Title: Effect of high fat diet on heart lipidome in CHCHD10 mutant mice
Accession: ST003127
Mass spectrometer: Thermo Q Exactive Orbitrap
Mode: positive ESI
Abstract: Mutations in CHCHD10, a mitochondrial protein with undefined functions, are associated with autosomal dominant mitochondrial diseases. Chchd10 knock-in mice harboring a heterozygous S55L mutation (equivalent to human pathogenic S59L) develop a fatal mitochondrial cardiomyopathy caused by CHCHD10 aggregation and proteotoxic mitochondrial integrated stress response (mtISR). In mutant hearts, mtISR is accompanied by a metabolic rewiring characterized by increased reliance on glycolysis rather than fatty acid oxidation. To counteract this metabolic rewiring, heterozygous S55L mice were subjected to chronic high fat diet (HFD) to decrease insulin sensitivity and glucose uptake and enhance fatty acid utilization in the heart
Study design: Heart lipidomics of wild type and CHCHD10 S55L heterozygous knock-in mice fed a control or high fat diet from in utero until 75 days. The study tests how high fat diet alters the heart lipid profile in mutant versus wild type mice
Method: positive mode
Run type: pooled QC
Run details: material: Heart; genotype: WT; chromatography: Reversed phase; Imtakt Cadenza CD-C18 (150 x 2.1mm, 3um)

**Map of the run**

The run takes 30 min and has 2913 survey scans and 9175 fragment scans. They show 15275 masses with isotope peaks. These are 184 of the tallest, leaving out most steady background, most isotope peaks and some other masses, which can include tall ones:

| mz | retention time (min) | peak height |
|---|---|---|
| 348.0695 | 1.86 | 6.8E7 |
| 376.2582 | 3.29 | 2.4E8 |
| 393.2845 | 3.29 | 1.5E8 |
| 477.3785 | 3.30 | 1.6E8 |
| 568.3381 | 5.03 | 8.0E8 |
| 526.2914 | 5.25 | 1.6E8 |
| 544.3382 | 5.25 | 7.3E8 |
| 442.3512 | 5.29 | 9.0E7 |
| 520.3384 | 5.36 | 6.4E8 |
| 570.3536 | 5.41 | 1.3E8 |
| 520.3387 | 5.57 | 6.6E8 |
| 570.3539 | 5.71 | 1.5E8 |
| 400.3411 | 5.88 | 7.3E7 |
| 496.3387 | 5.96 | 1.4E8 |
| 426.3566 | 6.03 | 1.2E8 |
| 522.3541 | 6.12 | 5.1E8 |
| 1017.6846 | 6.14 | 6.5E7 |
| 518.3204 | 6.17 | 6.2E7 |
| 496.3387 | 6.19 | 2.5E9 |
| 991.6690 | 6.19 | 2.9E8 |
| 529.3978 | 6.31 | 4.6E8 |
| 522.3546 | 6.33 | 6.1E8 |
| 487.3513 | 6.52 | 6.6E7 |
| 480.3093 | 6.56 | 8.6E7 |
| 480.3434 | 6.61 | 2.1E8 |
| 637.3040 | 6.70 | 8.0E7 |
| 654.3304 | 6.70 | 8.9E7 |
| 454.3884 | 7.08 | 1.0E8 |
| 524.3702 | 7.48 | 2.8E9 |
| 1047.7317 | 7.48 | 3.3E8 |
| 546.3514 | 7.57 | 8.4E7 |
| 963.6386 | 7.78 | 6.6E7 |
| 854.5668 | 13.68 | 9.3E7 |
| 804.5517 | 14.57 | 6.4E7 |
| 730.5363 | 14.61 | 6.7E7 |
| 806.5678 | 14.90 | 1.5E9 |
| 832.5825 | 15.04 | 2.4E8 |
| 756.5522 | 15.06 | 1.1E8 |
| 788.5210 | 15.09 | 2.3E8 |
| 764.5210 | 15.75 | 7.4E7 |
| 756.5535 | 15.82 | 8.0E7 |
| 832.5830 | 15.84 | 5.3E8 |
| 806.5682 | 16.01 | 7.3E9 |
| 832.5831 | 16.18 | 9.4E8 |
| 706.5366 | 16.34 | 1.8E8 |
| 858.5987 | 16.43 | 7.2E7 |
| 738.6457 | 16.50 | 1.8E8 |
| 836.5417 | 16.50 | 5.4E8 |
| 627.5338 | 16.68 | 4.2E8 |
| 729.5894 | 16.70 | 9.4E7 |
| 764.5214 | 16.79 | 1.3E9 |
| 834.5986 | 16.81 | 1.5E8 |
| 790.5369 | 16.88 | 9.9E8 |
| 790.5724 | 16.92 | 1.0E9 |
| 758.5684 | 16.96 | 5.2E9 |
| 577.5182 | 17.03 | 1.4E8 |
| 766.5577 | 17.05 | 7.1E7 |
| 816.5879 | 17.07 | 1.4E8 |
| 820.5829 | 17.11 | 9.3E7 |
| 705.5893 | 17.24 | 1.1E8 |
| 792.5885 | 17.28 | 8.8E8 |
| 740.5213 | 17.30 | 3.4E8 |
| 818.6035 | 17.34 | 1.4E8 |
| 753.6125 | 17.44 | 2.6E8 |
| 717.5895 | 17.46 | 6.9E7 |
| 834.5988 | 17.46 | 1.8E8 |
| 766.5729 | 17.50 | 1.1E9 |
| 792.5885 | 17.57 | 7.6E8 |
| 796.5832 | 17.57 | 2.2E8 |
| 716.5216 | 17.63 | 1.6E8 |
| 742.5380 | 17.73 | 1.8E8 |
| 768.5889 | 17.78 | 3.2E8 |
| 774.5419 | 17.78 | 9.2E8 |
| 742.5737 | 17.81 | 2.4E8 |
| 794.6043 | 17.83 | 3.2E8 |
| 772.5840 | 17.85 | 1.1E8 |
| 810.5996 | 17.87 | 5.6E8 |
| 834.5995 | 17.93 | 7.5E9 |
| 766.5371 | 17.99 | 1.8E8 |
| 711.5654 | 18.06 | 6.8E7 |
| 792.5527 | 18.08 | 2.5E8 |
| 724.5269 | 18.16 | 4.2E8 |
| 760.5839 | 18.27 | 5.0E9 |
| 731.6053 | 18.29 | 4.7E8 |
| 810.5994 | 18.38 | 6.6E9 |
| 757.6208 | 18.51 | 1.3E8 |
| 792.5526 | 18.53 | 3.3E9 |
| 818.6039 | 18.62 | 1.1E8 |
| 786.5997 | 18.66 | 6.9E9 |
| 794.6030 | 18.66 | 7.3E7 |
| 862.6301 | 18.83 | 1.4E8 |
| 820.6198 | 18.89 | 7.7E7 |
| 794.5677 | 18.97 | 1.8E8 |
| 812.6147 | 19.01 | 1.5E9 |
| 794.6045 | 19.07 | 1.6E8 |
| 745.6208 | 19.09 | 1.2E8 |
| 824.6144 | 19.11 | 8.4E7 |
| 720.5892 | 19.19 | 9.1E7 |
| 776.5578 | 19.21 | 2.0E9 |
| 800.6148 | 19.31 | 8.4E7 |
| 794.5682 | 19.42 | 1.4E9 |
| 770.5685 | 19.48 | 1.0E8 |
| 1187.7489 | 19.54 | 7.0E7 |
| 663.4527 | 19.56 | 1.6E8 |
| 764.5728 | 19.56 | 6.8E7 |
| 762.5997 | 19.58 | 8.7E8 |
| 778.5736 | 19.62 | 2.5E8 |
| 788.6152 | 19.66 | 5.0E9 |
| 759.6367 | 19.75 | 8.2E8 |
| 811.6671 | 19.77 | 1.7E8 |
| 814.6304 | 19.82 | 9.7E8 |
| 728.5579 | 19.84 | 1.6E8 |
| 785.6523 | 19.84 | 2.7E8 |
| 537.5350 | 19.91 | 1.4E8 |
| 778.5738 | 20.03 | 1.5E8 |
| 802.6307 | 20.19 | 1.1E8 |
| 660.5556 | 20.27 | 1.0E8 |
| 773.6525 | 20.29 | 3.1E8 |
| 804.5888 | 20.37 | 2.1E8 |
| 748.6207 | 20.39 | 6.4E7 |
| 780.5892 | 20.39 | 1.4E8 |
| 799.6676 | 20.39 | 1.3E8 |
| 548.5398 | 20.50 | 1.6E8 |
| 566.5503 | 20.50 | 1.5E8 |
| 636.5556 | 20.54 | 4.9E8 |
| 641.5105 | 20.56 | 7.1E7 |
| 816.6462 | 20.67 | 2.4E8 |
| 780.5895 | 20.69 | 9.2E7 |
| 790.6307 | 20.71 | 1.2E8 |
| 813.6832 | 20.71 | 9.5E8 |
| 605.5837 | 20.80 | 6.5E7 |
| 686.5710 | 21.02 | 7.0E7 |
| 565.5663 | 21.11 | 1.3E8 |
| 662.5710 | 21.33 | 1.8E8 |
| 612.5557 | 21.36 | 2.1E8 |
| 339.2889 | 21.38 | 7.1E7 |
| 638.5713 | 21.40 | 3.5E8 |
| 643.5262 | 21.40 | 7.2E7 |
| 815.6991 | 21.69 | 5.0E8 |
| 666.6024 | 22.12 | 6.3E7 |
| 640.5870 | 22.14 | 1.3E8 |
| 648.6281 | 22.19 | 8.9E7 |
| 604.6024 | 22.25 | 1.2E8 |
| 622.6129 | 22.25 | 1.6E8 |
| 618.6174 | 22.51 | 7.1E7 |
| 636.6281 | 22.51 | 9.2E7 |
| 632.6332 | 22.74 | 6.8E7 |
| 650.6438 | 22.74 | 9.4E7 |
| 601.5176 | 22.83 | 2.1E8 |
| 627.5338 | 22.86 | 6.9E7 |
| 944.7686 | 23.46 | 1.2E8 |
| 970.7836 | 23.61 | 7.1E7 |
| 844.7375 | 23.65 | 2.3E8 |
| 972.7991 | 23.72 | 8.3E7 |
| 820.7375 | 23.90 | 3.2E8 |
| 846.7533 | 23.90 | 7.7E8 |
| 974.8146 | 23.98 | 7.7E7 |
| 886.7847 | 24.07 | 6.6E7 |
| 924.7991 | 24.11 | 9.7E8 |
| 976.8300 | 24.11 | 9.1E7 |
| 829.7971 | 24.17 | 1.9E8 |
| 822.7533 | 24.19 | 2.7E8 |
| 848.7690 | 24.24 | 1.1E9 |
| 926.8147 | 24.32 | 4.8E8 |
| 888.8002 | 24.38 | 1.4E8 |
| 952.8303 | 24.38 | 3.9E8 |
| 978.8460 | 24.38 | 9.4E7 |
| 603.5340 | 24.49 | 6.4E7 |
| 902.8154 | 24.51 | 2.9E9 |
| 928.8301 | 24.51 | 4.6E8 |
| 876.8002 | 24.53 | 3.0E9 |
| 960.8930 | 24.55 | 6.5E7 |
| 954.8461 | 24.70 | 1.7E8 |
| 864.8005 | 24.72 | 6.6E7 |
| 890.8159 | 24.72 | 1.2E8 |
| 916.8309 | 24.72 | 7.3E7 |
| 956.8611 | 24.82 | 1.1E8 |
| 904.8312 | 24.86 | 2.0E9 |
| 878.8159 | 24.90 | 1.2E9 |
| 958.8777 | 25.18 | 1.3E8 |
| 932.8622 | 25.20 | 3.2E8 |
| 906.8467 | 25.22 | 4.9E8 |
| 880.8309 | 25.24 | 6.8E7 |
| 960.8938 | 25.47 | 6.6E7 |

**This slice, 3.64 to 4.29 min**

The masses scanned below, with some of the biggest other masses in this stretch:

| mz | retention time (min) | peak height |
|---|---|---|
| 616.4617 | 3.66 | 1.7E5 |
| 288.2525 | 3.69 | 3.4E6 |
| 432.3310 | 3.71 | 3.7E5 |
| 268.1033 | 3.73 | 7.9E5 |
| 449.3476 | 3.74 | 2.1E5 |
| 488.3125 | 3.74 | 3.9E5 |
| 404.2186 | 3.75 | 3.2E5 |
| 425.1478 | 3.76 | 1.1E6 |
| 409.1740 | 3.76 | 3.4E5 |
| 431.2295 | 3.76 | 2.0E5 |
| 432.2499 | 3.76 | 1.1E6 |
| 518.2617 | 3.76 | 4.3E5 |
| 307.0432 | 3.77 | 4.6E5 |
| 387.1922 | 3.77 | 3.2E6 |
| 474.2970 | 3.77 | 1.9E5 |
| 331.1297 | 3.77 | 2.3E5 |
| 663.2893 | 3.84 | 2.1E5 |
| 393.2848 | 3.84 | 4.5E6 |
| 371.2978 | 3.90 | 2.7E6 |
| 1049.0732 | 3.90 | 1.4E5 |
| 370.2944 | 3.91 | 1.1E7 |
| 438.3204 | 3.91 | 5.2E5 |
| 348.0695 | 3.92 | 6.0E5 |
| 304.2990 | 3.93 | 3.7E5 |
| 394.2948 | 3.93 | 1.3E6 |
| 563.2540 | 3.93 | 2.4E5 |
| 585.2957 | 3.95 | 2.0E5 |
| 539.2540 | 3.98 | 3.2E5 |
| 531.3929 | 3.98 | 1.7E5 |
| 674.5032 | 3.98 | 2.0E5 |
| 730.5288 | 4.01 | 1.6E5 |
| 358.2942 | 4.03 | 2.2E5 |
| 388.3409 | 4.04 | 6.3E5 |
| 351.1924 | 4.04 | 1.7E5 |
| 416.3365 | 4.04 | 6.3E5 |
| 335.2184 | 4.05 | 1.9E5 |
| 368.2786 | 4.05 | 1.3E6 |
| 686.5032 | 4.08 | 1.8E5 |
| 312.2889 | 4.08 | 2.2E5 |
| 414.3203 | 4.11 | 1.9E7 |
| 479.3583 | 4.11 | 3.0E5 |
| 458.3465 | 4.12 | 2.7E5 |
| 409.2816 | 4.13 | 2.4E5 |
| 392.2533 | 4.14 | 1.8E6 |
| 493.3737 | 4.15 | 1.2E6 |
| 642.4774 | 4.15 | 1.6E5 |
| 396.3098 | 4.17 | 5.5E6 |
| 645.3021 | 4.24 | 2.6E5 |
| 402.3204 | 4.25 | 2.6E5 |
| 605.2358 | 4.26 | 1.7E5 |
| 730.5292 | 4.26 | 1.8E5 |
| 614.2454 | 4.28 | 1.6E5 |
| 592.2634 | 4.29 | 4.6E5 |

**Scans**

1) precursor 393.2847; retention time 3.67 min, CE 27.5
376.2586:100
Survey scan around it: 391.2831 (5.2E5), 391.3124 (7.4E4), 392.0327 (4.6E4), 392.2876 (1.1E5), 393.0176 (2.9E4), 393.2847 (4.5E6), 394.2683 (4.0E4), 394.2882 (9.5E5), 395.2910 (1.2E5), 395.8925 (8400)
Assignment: Ion formula probably C21H37N4O3+. This ion alone may not settle the call. (p = 0.86).
Peak formulas, by exact mass:
  m/z 376.2586 C21H34N3O3+ loss of NH3

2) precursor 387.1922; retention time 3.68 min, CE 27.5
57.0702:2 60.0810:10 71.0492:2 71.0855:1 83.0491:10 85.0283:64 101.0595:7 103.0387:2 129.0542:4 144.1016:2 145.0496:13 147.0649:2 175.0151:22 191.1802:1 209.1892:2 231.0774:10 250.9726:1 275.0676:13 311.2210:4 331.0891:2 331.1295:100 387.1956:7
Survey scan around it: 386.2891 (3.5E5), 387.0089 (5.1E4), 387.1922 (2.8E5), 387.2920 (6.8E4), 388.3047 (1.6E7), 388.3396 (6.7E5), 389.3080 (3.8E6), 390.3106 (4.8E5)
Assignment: Ion formula probably C21H27N2O5+. This scan alone may not settle the call. (p = 0.74).
Peak formulas, by exact mass:
  m/z 387.1956 C21H27N2O5+ precursor
  m/z 331.1295 C17H19N2O5+ loss of C4H8
  m/z 145.0496 C6H9O4+
  m/z 101.0595 C5H9O2+
  m/z 85.0283 C4H5O2+
  m/z 83.0491 C5H7O+
  m/z 60.0810 C3H10N+

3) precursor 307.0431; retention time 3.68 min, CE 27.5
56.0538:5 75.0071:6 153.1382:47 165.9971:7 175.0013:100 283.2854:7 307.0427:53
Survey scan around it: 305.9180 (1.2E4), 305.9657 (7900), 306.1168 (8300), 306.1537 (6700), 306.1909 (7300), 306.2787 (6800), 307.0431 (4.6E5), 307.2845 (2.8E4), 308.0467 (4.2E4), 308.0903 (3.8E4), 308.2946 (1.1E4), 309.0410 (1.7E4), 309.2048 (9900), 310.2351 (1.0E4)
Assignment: Neutral losses: C5H8O4 to 175.0013. Fragments with one fitting formula: 75.0071 C2H3O3+. No confident formula. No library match.

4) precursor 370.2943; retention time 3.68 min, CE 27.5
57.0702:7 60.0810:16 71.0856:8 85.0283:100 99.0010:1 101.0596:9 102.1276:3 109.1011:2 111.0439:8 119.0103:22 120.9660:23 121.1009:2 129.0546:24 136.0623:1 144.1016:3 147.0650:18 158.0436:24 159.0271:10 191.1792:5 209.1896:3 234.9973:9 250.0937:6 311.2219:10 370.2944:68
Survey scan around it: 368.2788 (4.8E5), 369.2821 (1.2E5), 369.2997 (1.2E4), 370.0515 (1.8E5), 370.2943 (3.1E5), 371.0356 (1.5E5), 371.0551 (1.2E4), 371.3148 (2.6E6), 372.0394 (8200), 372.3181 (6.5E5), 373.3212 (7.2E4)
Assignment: Composition C21H40NO4+; not identified further. (p = 1.00) Class: Fatty Acyls. The spectrum may be mixed.
Peak formulas, by exact mass:
  m/z 370.2944 C21H40NO4+ precursor
  m/z 311.2219 C18H31O4+ loss of C3H9N
  m/z 191.1792 C14H23+ loss of C7H17NO4
  m/z 147.0650 C6H11O4+
  m/z 129.0546 C6H9O3+
  m/z 111.0439 C6H7O2+
  m/z 101.0596 C5H9O2+
  m/z 85.0283 C4H5O2+
  m/z 71.0856 C5H11+
  m/z 60.0810 C3H10N+
  m/z 57.0702 C4H9+

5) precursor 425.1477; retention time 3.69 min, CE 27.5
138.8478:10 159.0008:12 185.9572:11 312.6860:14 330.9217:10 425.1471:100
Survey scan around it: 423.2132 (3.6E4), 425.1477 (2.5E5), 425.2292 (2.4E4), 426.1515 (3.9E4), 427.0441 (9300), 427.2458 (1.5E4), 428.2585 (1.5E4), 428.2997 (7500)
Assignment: Appears at about the same time as scan 2, and the two masses fit one molecule, C21H26N2O5, as [M+H]+ there and [M+K]+ here. So this ion is probably C21H26KN2O5+.

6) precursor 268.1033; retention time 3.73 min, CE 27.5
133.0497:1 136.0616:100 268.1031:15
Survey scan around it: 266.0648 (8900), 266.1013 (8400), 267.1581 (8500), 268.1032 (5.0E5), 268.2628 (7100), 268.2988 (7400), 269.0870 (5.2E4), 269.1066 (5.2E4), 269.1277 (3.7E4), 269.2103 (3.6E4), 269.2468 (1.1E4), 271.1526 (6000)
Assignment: C10H13N5O4, seen as [M+H]+; assigned to Adenosine, Nc1ncnc2c1ncn2C1OC(CO)C(O)C1O. (p = 0.90).
Peak formulas, by exact mass:
  m/z 268.1031 C10H14N5O4+ precursor
  m/z 136.0616 C5H6N5+ protonated adenine
Ranked candidates for C10H13N5O4 [M+H]+:
  0.90 Adenosine, Nc1ncnc2c1ncn2C1OC(CO)C(O)C1O
  0.10 other

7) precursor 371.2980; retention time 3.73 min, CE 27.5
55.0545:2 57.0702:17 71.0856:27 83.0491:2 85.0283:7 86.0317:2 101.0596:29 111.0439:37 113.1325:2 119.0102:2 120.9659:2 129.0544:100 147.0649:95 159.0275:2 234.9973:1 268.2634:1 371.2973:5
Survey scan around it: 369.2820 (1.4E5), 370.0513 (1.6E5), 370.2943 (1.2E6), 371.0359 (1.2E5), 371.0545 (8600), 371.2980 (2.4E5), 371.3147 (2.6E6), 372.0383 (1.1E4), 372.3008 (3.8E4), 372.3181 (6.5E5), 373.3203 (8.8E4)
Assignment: Tentatively the lipid CAR 14:1 (C21H40NO4, [M]+). The selected precursor is its M+1 isotope peak. (p = 0.57) The spectrum may be mixed.

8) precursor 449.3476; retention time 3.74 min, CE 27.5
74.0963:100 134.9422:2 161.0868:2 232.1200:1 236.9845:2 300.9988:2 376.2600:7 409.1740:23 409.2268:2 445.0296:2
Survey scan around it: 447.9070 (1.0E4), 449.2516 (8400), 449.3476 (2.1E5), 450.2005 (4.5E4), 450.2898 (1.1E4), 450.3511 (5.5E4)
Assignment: Fragments with one fitting formula: 74.0963 C4H12N+. Ranked ion formulas (unconfirmed): C25H45N4O3+ 0.29. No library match.

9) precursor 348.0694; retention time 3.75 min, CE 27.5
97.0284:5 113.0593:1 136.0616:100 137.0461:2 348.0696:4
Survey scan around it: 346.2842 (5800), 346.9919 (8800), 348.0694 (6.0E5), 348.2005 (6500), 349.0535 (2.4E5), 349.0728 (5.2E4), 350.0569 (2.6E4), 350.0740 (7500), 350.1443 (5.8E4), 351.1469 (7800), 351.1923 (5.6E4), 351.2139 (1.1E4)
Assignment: [M+H]+ of C10H14N5O7P; a weak lead is adenosine 5'-monophosphate, Nc1ncnc2c1ncn2C1OC(COP(=O)(O)O)C(O)C1O or something close to it. (p = 0.69).
Peak formulas, by exact mass:
  m/z 348.0696 C10H15N5O7P+ precursor
  m/z 136.0616 C5H6N5+
  m/z 97.0284 C5H5O2+
Ranked candidates for C10H14N5O7P [M+H]+:
  0.41 adenosine 5'-monophosphate, Nc1ncnc2c1ncn2C1OC(COP(=O)(O)O)C(O)C1O
  0.07 2'-Adenylic acid, Nc1ncnc2c1ncn2C1OC(CO)C(O)C1OP(=O)(O)O
  0.05 3'-AMP, Nc1ncnc2c1ncn2C1OC(CO)C(OP(=O)(O)O)C1O
  0.04 Alpha-adenosine monophosphate, Nc1ncnc2ncn(C3OC(COP(=O)(O)O)C(O)C3O)c12
  0.43 other

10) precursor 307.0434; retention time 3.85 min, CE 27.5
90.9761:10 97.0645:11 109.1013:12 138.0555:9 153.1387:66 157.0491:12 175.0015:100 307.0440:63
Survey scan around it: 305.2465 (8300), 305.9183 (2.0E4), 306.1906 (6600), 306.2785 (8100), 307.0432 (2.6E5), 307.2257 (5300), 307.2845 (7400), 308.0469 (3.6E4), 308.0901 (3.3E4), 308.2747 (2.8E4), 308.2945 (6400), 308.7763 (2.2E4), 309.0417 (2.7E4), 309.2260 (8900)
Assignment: Neutral losses: C5H8O4 to 175.0015. Fragments with one fitting formula: 97.0645 C6H9O+. No confident formula. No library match.

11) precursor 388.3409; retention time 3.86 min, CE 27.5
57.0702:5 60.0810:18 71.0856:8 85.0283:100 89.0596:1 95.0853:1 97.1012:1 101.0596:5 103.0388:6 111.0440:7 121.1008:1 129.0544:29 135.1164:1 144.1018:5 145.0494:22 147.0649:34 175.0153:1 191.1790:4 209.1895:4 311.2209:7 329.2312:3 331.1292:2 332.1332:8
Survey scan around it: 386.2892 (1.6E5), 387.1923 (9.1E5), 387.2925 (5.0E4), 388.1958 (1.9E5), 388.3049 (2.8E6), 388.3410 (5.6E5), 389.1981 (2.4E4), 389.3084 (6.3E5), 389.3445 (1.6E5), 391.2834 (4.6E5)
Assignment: [M+NH4]+ of C22H42O4, probably Di(2-ethylhexyl) adipate, CCCCC(CC)COC(=O)CCCCC(=O)OCC(CC)CCCC. (p = 0.87) Class: Fatty Acyls. This scan alone may not settle the call. The spectrum may be mixed.
Peak formulas, by exact mass:
  m/z 147.0649 C6H11O4+
  m/z 145.0494 C6H9O4+
  m/z 129.0544 C6H9O3+
  m/z 111.0440 C6H7O2+
  m/z 103.0388 C4H7O3+
  m/z 101.0596 C5H9O2+
  m/z 85.0283 C4H5O2+
  m/z 71.0856 C5H11+
  m/z 57.0702 C4H9+ (*CCCC)
Ranked candidates for C22H42O4 [M+NH4]+:
  0.87 Di(2-ethylhexyl) adipate, CCCCC(CC)COC(=O)CCCCC(=O)OCC(CC)CCCC
  0.13 other

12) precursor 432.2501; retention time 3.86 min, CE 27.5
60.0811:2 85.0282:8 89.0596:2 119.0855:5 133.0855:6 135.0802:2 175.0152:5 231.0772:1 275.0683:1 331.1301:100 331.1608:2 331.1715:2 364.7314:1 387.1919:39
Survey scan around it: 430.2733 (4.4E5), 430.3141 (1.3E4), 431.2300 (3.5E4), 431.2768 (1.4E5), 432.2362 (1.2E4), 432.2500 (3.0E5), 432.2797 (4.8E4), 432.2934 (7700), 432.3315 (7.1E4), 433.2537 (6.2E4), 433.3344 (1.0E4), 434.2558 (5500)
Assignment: Ion formula probably C24H30N7O+. (p = 0.53).
Peak formulas, by exact mass:
  m/z 387.1919 C22H23N6O+ loss of C2H7N
  m/z 331.1301 C18H15N6O+ loss of C6H15N
  m/z 119.0855 C9H11+

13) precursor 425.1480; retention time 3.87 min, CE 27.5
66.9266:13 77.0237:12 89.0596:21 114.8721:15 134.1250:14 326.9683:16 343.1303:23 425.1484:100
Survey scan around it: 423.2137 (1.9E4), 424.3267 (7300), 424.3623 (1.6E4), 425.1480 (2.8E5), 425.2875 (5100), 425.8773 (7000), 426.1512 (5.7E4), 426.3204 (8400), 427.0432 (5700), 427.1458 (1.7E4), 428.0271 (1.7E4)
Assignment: Elutes with scan 2, and together they fit one molecule, C21H26N2O5, as [M+H]+ there and [M+K]+ here. The ion is then C21H26KN2O5+.

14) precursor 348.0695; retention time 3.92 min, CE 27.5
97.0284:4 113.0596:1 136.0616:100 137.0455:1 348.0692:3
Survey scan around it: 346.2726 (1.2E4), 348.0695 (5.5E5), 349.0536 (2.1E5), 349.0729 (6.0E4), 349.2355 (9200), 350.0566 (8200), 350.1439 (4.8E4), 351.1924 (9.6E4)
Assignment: [M+H]+ of C10H14N5O7P; a weak lead is adenosine 5'-monophosphate, Nc1ncnc2c1ncn2C1OC(COP(=O)(O)O)C(O)C1O or something close to it. (p = 0.61).
Peak formulas, by exact mass:
  m/z 348.0692 C10H15N5O7P+ precursor
  m/z 136.0616 C5H6N5+
  m/z 97.0284 C5H5O2+
Ranked candidates for C10H14N5O7P [M+H]+:
  0.41 adenosine 5'-monophosphate, Nc1ncnc2c1ncn2C1OC(COP(=O)(O)O)C(O)C1O
  0.07 2'-Adenylic acid, Nc1ncnc2c1ncn2C1OC(CO)C(O)C1OP(=O)(O)O
  0.05 3'-AMP, Nc1ncnc2c1ncn2C1OC(CO)C(OP(=O)(O)O)C1O
  0.03 Alpha-adenosine monophosphate, Nc1ncnc2ncn(C3OC(COP(=O)(O)O)C(O)C3O)c12
  0.44 other

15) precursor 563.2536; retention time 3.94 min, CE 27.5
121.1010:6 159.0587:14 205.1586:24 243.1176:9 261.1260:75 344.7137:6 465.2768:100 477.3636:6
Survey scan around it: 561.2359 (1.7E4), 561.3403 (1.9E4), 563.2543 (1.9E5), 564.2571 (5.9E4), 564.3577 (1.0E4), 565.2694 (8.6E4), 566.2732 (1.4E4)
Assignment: Neutral losses: H3PO4 to 465.2768. Fragments with one fitting formula: 121.1010 C9H13+. Ranked ion formulas (unconfirmed): C33H37F2N2O2S+ 0.46. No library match.

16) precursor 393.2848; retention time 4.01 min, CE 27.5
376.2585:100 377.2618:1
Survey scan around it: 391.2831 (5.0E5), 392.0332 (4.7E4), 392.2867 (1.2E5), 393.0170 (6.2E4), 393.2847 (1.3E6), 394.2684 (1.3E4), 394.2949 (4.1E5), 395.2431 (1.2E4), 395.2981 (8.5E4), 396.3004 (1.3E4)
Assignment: Ion formula probably C21H37N4O3+. (p = 0.60).
Peak formulas, by exact mass:
  m/z 376.2585 C21H34N3O3+ loss of NH3
Ranked candidates for C21H33N3O3 [M+NH4]+:
  0.28 CC(C)(C)C(=O)Nc1cc(NC(=O)C(C)(C)C)cc(NC(=O)C(C)(C)C)c1
  0.72 other

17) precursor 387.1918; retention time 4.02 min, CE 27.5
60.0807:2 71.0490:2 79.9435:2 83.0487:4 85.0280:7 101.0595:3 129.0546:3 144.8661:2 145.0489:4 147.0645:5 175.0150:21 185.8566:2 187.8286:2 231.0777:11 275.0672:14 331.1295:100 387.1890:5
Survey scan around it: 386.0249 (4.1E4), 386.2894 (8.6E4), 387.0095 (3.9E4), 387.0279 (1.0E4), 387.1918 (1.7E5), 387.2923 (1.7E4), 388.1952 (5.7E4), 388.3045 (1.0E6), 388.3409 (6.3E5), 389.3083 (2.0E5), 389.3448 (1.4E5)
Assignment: Ion formula probably C21H27N2O5+. This scan alone may not settle the call. (p = 0.74).
Peak formulas, by exact mass:
  m/z 387.1890 C21H27N2O5+ precursor
  m/z 331.1295 C17H19N2O5+ loss of C4H8
  m/z 275.0672 C13H11N2O5+ loss of C8H16
  m/z 147.0645 C6H11O4+
  m/z 85.0280 C4H5O2+
  m/z 83.0487 C5H7O+

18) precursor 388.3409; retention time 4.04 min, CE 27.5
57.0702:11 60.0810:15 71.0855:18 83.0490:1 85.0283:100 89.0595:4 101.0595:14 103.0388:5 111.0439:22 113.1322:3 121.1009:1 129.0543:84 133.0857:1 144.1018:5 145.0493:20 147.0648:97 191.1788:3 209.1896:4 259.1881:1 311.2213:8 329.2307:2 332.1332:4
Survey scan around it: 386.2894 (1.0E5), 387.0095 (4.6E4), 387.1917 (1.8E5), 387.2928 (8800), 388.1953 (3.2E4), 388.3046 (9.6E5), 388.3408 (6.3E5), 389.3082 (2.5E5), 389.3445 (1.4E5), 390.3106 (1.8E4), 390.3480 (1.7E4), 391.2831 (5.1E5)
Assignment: [M+NH4]+ of C22H42O4, probably Di(2-ethylhexyl) adipate, CCCCC(CC)COC(=O)CCCCC(=O)OCC(CC)CCCC. This scan alone may not settle the call. (p = 0.87) The spectrum may be mixed.
Peak formulas, by exact mass:
  m/z 147.0648 C6H11O4+
  m/z 145.0493 C6H9O4+
  m/z 129.0543 C6H9O3+
  m/z 111.0439 C6H7O2+
  m/z 103.0388 C4H7O3+
  m/z 101.0595 C5H9O2+
  m/z 85.0283 C4H5O2+
  m/z 71.0855 C5H11+
  m/z 57.0702 C4H9+ (*CCCC)
Ranked candidates for C22H42O4 [M+NH4]+:
  0.87 Di(2-ethylhexyl) adipate, CCCCC(CC)COC(=O)CCCCC(=O)OCC(CC)CCCC
  0.13 other

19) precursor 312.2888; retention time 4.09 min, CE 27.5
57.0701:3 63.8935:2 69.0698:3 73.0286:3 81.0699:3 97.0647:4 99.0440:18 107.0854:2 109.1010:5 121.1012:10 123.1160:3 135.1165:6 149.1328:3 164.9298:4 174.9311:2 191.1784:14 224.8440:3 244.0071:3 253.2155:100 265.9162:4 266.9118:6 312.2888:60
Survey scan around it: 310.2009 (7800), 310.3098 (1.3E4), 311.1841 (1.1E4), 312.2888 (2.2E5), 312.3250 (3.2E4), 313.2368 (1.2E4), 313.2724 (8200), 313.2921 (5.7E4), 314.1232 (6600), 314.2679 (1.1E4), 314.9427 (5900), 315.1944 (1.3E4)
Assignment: Likely formula C19H38NO2 ([M]+, ion C19H38NO2+). (p = 0.88). Class: Organonitrogen compounds.
Peak formulas, by exact mass:
  m/z 312.2888 C19H38NO2+ precursor
  m/z 253.2155 C16H29O2+ loss of C3H9N
  m/z 135.1165 C10H15+
  m/z 121.1012 C9H13+
  m/z 109.1010 C8H13+
  m/z 99.0440 C5H7O2+
  m/z 97.0647 C6H9O+

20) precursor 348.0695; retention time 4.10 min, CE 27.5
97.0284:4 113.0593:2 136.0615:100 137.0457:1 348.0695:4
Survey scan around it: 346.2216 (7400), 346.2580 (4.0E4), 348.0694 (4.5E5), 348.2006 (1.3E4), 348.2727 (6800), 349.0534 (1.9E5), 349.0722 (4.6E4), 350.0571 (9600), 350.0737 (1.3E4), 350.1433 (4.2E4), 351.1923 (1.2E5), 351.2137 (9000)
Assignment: [M+H]+ of C10H14N5O7P; a weak lead is adenosine 5'-monophosphate, Nc1ncnc2c1ncn2C1OC(COP(=O)(O)O)C(O)C1O or something close to it. (p = 0.56).
Peak formulas, by exact mass:
  m/z 348.0695 C10H15N5O7P+ precursor
  m/z 136.0615 C5H6N5+
Ranked candidates for C10H14N5O7P [M+H]+:
  0.38 adenosine 5'-monophosphate, Nc1ncnc2c1ncn2C1OC(COP(=O)(O)O)C(O)C1O
  0.05 2'-Adenylic acid, Nc1ncnc2c1ncn2C1OC(CO)C(O)C1OP(=O)(O)O
  0.03 3'-AMP, Nc1ncnc2c1ncn2C1OC(CO)C(OP(=O)(O)O)C1O
  0.54 other

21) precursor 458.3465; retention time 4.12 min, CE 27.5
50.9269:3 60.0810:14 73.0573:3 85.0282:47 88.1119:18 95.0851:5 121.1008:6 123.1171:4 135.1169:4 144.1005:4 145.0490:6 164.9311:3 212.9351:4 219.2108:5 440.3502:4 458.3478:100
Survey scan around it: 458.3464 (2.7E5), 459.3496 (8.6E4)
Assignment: Fragments are those of a acylcarnitine. Mass fits CAR 18:1;O2, C25H47NO6, as [M+H]+.
Peak formulas, by exact mass:
  m/z 458.3478 C25H48NO6+ precursor
  m/z 219.2108 C16H27+
  m/z 145.0490 C6H9O4+
  m/z 135.1169 C10H15+
  m/z 123.1171 C9H15+
  m/z 121.1008 C9H13+
  m/z 95.0851 C7H11+
  m/z 88.1119 C5H14N+
  m/z 85.0282 C4H5O2+
  m/z 60.0810 C3H10N+

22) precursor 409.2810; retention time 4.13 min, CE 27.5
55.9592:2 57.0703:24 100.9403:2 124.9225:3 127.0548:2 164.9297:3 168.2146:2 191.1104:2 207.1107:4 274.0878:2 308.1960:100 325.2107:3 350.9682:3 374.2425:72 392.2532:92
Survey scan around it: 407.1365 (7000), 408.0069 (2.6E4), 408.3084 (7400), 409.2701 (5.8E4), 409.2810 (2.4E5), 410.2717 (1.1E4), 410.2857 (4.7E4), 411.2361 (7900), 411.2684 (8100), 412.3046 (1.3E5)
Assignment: Ion formula probably C21H37N4O4+. (p = 0.89).
Peak formulas, by exact mass:
  m/z 392.2532 C21H34N3O4+ loss of NH3
  m/z 374.2425 C21H32N3O3+ loss of H2O + NH3
  m/z 308.1960 C16H26N3O3+ loss of C5H11NO
  m/z 57.0703 C4H9+
Ranked candidates for C21H33N3O4 [M+NH4]+:
  0.17 CC(C)(C)C(=O)Nc1cc(NC(=O)C(C)(C)C)c(O)c(NC(=O)C(C)(C)C)c1 (in silico)
  0.83 other

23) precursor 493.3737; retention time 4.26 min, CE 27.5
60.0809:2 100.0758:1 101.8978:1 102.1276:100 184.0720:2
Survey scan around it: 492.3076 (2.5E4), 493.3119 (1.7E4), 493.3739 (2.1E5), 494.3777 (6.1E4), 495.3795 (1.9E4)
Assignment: Fragments with one fitting formula: 102.1276 C6H16N+. Ranked ion formulas (unconfirmed): C27H49N4O4+ 0.72. Top candidate: [M+H]+ of C27H48N4O4. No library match.

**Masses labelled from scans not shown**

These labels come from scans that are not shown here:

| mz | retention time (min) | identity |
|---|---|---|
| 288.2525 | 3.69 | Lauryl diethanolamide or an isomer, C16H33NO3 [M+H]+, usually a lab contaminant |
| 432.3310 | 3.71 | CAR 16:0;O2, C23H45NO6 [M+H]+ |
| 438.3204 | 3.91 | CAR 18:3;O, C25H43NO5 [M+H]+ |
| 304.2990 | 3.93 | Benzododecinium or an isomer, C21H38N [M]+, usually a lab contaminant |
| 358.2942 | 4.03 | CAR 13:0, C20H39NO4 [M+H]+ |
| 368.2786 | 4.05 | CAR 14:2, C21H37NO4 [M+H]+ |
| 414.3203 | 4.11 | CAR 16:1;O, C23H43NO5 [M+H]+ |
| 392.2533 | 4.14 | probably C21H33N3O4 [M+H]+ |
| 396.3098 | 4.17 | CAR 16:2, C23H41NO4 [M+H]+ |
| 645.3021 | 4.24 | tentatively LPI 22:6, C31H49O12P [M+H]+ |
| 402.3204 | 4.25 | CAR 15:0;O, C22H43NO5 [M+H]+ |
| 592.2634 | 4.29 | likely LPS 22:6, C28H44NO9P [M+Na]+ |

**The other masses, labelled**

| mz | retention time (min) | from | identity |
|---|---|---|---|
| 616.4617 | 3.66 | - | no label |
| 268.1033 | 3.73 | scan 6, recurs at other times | Adenosine, C10H13N5O4 [M+H]+ (perhaps background, or a peak's tail) |
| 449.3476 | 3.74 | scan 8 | no label |
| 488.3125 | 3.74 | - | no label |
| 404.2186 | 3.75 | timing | probably [M+NH4]+ of the molecule that gives 387.1922 (tentatively C21H26N2O5) |
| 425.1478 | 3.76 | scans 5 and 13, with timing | probably [M+K]+ of the molecule that gives 387.1922 (tentatively C21H26N2O5) |
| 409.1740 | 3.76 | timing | probably [M+Na]+ of the molecule that gives 387.1922 (tentatively C21H26N2O5) |
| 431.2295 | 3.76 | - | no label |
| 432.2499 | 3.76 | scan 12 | tentatively C24H30N7O+ |
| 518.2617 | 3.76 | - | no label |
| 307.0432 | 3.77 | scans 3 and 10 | no label |
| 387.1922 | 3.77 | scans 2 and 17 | tentatively C21H27N2O5+, which with 409.1740, 404.2186 and 425.1478 fits [M+H]+ of C21H26N2O5 |
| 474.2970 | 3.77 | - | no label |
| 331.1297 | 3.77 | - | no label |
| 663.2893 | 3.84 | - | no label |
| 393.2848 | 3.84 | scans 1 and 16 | tentatively C21H37N4O3+ |
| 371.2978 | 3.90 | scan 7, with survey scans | probably an isotope peak of 370.2944 |
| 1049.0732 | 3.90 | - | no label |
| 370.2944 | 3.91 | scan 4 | C21H40NO4+ (the spectrum may be mixed) |
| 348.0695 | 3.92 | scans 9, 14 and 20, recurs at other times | tentatively adenosine 5'-monophosphate or an isomer, C10H14N5O7P [M+H]+ (perhaps background, or a peak's tail) |
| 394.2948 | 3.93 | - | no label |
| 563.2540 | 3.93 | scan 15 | no label |
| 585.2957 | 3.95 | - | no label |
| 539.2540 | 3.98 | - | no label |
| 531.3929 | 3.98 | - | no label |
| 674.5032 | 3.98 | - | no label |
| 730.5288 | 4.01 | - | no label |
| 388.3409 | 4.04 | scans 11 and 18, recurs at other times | likely Di(2-ethylhexyl) adipate, C22H42O4 [M+NH4]+ (the spectrum may be mixed), usually a lab contaminant (perhaps background, or a peak's tail) |
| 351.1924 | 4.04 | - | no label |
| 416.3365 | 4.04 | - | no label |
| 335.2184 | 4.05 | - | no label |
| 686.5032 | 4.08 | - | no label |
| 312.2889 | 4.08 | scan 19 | probably C19H38NO2 [M]+ |
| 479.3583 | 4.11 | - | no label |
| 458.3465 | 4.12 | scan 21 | CAR 18:1;O2, C25H47NO6 [M+H]+ |
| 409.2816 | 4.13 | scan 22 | tentatively C21H37N4O4+ |
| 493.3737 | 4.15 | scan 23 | no label |
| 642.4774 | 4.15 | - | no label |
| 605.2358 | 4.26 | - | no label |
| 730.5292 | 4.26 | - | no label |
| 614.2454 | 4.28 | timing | probably [M+2Na-H]+ of the molecule that gives 592.2634 (likely LPS 22:6) |

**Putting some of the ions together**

- At 3.77 min, 4 masses probably come from one molecule, C21H26N2O5: 387.1922 [M+H]+, 409.1740 [M+Na]+, 404.2186 [M+NH4]+ and 425.1478 [M+K]+.
- At 4.29 min, 2 masses probably come from one molecule, likely LPS 22:6 (C28H44NO9P): 592.2634 [M+Na]+ and 614.2454 [M+2Na-H]+.